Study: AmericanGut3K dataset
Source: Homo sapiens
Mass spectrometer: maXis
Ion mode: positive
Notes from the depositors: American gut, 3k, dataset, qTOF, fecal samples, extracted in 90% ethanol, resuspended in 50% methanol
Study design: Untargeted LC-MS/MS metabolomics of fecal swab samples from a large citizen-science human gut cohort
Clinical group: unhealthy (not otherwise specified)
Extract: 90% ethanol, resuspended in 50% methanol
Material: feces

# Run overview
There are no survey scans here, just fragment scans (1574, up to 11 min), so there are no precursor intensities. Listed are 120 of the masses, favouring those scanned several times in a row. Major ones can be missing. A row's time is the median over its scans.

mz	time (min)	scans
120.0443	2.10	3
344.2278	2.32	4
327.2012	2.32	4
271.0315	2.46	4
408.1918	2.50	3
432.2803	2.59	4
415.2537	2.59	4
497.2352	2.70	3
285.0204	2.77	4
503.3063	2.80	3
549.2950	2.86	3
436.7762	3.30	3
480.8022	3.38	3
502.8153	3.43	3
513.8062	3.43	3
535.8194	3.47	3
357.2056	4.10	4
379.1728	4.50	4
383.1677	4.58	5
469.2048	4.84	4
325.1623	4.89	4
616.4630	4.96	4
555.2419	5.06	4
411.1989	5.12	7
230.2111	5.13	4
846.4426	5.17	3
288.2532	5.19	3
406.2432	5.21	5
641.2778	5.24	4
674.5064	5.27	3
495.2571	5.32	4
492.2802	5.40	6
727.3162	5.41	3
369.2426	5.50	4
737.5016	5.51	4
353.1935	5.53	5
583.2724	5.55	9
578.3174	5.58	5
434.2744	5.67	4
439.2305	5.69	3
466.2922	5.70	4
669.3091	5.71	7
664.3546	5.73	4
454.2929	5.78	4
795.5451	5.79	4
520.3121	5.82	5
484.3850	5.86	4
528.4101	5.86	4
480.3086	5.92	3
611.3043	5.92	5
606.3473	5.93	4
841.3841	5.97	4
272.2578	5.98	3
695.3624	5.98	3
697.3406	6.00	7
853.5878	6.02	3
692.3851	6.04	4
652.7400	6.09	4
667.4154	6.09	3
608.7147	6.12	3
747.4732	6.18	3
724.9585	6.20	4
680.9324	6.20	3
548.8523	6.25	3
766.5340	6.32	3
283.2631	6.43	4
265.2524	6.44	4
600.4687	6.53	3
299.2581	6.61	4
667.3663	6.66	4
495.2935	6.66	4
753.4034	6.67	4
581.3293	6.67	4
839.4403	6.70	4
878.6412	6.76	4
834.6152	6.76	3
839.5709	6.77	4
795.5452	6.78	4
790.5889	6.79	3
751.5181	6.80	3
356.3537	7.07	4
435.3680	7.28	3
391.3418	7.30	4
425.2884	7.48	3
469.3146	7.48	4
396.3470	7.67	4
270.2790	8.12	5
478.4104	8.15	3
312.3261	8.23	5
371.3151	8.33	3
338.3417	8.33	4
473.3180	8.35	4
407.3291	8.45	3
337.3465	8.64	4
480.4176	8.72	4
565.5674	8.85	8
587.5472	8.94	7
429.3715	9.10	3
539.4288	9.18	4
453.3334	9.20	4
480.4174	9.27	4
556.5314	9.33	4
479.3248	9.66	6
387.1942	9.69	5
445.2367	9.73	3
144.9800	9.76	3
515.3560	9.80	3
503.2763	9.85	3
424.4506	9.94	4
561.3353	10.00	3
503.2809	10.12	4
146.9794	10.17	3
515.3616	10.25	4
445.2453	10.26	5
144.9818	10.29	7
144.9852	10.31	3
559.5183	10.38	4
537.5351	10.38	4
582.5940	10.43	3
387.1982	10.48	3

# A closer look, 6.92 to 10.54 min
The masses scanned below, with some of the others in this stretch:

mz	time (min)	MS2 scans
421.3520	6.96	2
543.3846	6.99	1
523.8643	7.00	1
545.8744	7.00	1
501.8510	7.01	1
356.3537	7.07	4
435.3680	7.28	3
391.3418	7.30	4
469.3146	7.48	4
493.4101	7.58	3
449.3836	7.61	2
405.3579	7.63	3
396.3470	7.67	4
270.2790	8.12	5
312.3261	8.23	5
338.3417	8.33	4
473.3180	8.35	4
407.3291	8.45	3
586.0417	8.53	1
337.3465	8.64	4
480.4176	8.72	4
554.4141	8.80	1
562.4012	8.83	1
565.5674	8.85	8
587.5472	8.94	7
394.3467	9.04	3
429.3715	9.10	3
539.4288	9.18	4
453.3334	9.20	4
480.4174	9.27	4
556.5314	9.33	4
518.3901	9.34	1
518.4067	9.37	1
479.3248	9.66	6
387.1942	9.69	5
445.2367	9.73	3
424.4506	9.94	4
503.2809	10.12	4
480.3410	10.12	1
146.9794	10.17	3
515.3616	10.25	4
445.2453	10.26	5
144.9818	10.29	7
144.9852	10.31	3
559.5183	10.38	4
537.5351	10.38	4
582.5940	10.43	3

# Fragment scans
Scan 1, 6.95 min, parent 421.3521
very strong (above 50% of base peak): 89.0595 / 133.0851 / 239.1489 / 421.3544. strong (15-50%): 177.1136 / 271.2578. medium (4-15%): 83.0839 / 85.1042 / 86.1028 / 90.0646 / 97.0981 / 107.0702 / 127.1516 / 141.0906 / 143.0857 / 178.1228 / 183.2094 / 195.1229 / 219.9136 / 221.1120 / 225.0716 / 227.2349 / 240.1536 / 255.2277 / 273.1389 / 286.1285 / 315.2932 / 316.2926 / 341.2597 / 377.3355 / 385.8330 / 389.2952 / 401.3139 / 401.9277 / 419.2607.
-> Ion C23H49O6+, likely [M+H]+ of C23H48O6; structure open. Class: Organooxygen compounds. A better scan would help confirm this.
Ranked candidates for C23H48O6 [M+H]+:
- 2-[2-[2-[2-(2-tridecoxyethoxy)ethoxy]ethoxy]ethoxy]ethanol, CCCCCCCCCCCCCOCCOCCOCCOCCOCCO, p=44%
- something else, p=56%

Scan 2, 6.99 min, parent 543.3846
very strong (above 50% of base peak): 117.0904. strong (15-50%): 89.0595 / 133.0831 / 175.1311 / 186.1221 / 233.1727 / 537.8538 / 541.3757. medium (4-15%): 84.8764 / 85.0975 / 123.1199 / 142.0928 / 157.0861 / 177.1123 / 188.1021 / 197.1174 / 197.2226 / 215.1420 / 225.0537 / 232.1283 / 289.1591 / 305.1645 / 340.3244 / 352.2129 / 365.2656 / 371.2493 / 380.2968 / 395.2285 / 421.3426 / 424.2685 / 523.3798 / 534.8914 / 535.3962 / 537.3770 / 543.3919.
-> By mass alone: 157.0861 C8H13O3+, 89.0595 C4H9O2+. Often a marker: 89.0595 (polyethylene glycol unit); isomers are possible. No confident formula. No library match.

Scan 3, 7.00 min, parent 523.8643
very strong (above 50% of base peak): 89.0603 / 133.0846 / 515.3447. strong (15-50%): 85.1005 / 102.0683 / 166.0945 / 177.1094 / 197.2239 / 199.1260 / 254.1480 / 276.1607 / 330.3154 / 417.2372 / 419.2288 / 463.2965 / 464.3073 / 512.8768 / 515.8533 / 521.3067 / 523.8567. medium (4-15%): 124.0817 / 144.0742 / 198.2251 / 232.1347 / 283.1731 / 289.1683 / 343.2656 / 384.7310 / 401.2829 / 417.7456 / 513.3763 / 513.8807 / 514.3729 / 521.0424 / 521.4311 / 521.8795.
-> By mass alone: 89.0603 C4H9O2+, 85.1005 C6H13+. Often a marker: 89.0603 (polyethylene glycol unit); isomers are possible. No confident formula. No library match.

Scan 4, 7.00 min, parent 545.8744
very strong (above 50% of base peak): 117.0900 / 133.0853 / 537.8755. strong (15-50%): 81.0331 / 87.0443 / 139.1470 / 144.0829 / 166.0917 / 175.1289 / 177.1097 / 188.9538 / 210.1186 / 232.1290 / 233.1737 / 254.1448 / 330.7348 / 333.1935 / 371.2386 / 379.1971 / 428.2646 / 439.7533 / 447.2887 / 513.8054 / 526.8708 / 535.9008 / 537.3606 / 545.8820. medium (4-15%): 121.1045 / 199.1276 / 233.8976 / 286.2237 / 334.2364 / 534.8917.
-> By mass alone: 139.1470 C10H19+, 87.0443 C4H7O2+. No confident formula. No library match.

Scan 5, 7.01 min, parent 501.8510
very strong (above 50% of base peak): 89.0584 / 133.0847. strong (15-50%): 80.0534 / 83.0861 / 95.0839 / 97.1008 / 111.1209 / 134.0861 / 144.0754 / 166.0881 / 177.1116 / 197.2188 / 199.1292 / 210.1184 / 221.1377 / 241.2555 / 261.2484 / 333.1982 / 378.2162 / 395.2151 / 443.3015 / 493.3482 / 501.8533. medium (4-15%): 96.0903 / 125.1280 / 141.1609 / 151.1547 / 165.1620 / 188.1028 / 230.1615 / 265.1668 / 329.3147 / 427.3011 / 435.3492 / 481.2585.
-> By mass alone: 97.1008 C7H13+, 83.0861 C6H11+. No confident formula. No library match.

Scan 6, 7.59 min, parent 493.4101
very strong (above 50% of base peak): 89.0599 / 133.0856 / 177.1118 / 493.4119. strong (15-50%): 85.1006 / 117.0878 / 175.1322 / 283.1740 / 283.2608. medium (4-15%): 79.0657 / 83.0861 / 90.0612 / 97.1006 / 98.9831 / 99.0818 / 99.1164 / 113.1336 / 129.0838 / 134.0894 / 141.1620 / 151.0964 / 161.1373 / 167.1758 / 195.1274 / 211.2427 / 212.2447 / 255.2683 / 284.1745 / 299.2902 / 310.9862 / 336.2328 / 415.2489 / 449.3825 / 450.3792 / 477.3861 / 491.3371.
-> Ion C27H57O7+, likely [M+H]+ of C27H56O7; structure open.
Ranked candidates for C27H56O7 [M+H]+:
- CCCCCCCCCCCCCCCOCCOCCOCCOCCOCCOCCO, p=45%
- something else, p=55%

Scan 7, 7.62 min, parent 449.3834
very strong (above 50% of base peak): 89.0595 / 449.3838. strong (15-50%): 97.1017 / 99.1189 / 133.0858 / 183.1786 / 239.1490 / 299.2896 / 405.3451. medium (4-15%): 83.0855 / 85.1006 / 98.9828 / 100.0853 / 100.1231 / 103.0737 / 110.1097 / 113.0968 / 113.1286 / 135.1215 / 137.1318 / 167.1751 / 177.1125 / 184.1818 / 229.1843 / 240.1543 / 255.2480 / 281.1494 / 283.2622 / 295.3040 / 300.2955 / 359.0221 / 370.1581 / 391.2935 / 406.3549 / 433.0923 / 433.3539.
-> Ion C25H53O6+, likely [M+H]+ of C25H52O6; structure open.
Ranked candidates for C25H52O6 [M+H]+:
- CCCCCCCCCCCCCCCOCCOCCOCCOCCOCCO, p=38%
- CCCCCCCCOCCOCCOCCOCCOCCOCCCCCCC, p=10%
- CCCCCCCCCCOCCOCCOCCOCCOCCOCCCCC, p=7%
- CCCCCCCCCCOCCOCCOCCOCCOCCOCC(C)CC, p=5%
- CCCCCCOCCOCCOCCCCCCCCOCCOCCOCCC, p=3%
- something else, p=37%

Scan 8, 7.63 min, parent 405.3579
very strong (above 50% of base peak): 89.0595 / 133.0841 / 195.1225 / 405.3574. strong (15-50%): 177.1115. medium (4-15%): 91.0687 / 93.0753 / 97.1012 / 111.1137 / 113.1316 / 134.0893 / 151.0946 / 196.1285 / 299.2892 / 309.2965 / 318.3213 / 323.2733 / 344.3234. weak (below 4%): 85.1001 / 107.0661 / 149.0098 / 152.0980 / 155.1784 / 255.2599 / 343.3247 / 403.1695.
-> Ion C23H49O5+, likely [M+H]+ of C23H48O5; structure open. A better scan would help confirm this.
Ranked candidates for C23H48O5 [M+H]+:
- 2-[2-[2-(2-pentadecoxyethoxy)ethoxy]ethoxy]ethanol, CCCCCCCCCCCCCCCOCCOCCOCCOCCO, p=37%
- CC(C)CCCC(C)CCCC(C)CCOCCOCCOCCOCCO, p=3%
- something else, p=60%

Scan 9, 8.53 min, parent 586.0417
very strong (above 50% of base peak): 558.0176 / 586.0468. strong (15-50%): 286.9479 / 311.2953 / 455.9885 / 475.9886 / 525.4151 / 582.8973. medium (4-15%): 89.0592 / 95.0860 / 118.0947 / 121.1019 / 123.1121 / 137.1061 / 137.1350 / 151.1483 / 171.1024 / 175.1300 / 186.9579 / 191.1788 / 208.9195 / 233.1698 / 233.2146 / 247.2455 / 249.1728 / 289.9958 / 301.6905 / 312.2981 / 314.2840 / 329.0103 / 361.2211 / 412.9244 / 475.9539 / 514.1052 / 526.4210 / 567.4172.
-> By mass alone: 151.1483 C11H19+, 121.1019 C9H13+, 95.0860 C7H11+, 89.0592 C4H9O2+. No confident formula. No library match.

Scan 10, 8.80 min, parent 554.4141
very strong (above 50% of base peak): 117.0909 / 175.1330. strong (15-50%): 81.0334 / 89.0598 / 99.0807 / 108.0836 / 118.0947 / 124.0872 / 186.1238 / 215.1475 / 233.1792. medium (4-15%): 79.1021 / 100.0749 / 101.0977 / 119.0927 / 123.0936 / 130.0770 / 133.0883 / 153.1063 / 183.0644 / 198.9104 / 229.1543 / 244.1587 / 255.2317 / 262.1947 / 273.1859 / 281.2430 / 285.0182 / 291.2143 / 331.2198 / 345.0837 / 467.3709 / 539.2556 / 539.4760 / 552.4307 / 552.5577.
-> By mass alone: 99.0807 C6H11O+, 89.0598 C4H9O2+. Often a marker: 89.0598 (polyethylene glycol unit); isomers are possible. No confident formula. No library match.

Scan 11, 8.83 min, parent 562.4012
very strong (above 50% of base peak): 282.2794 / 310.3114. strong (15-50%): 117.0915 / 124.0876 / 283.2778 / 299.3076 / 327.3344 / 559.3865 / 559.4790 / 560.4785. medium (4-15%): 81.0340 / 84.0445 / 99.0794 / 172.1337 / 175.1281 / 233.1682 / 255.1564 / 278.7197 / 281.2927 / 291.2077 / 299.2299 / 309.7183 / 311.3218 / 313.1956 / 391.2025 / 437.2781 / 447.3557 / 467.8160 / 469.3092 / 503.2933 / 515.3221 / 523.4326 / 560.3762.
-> By mass alone: 172.1337 C9H18NO2+, 117.0915 C6H13O2+, 84.0445 C4H6NO+, 81.0340 C5H5O+. No confident formula. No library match.

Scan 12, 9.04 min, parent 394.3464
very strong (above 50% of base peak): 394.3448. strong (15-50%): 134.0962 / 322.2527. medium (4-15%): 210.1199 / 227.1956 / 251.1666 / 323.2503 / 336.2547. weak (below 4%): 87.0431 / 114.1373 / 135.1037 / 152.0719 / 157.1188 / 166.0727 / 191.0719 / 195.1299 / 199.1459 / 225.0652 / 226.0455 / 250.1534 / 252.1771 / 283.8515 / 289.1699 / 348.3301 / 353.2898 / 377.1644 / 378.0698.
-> [M+H]+ of C28H43N; best candidate, uncertain: DODPA, CC(C)(C)CC(C)(C)c1ccc(Nc2ccc(C(C)(C)CC(C)(C)C)cc2)cc1. Class: Benzene and substituted derivatives.
Ranked candidates for C28H43N [M+H]+:
- DODPA, CC(C)(C)CC(C)(C)c1ccc(Nc2ccc(C(C)(C)CC(C)(C)C)cc2)cc1, p=52%
- something else, p=48%

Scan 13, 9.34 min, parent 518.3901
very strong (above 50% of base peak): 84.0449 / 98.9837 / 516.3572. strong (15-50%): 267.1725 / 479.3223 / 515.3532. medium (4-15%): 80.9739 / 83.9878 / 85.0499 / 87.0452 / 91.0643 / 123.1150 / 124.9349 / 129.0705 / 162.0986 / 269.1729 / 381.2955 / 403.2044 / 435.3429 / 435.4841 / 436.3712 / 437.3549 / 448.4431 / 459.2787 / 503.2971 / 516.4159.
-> By mass alone: 129.0705 C10H9+, 84.0449 C4H6NO+. Often a marker: 84.0449 (glutamate or glutamine fragment); isomers are possible. No confident formula. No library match.

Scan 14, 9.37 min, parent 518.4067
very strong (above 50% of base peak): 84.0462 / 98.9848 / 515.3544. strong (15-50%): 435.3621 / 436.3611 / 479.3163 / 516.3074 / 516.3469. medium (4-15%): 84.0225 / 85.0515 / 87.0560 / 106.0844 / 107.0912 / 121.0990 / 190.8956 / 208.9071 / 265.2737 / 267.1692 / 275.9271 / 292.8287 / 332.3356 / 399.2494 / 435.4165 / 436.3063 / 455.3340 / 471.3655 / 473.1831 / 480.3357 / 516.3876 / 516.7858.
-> Tentative composition C28H56NO7+. A better scan would help confirm this. Some main peaks are unassigned, so the spectrum may be mixed.

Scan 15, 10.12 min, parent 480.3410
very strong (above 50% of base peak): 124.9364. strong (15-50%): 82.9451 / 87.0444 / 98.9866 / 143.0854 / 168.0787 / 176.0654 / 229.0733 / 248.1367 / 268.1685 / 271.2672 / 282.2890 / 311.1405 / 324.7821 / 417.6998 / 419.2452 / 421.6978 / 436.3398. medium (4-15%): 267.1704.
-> By mass alone: 143.0854 C11H11+, 87.0444 C4H7O2+. No confident formula. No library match.

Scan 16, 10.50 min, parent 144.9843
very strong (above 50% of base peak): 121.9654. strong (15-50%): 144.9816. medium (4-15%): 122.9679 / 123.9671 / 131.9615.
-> Likely inorganic or metal-containing ion.

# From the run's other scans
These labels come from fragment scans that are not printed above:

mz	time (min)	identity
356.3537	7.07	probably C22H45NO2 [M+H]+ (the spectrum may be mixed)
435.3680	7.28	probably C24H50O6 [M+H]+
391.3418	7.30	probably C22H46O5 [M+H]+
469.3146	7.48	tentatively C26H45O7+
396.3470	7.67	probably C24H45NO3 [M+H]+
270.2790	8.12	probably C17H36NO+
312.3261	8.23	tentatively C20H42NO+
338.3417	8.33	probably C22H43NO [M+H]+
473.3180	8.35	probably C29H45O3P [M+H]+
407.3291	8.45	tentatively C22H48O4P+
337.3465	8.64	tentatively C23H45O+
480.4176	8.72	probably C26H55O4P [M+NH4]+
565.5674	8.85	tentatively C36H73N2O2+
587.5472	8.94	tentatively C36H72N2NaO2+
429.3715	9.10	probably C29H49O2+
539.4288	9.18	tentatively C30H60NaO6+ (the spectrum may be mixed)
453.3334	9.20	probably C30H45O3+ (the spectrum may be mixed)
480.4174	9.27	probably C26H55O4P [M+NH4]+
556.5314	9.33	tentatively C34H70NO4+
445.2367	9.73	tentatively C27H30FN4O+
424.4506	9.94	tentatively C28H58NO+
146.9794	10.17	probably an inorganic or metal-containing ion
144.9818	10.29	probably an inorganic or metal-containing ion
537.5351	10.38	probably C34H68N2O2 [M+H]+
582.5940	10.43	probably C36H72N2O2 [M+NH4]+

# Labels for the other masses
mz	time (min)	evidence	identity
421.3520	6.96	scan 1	probably C23H48O6 [M+H]+
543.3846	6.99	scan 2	unlabelled
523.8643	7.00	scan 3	unlabelled
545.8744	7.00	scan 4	unlabelled
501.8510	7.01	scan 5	unlabelled
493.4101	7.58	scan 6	probably C27H56O7 [M+H]+
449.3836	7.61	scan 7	probably C25H52O6 [M+H]+
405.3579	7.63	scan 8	probably C23H48O5 [M+H]+
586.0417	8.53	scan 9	unlabelled
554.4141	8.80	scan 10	unlabelled
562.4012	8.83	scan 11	unlabelled
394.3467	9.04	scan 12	tentatively DODPA, C28H43N [M+H]+, usually a lab contaminant
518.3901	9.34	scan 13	unlabelled
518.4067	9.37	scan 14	tentatively C28H56NO7+ (the spectrum may be mixed)
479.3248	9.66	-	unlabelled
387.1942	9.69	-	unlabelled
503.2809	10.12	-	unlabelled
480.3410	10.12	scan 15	unlabelled
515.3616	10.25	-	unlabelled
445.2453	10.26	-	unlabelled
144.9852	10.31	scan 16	probably an inorganic or metal-containing ion
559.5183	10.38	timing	probably [M+Na]+ of the molecule that gives 537.5351 (C34H68N2O2)

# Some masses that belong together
- At 10.38 min, 2 masses probably come from one molecule, C34H68N2O2: 537.5351 [M+H]+ and 559.5183 [M+Na]+.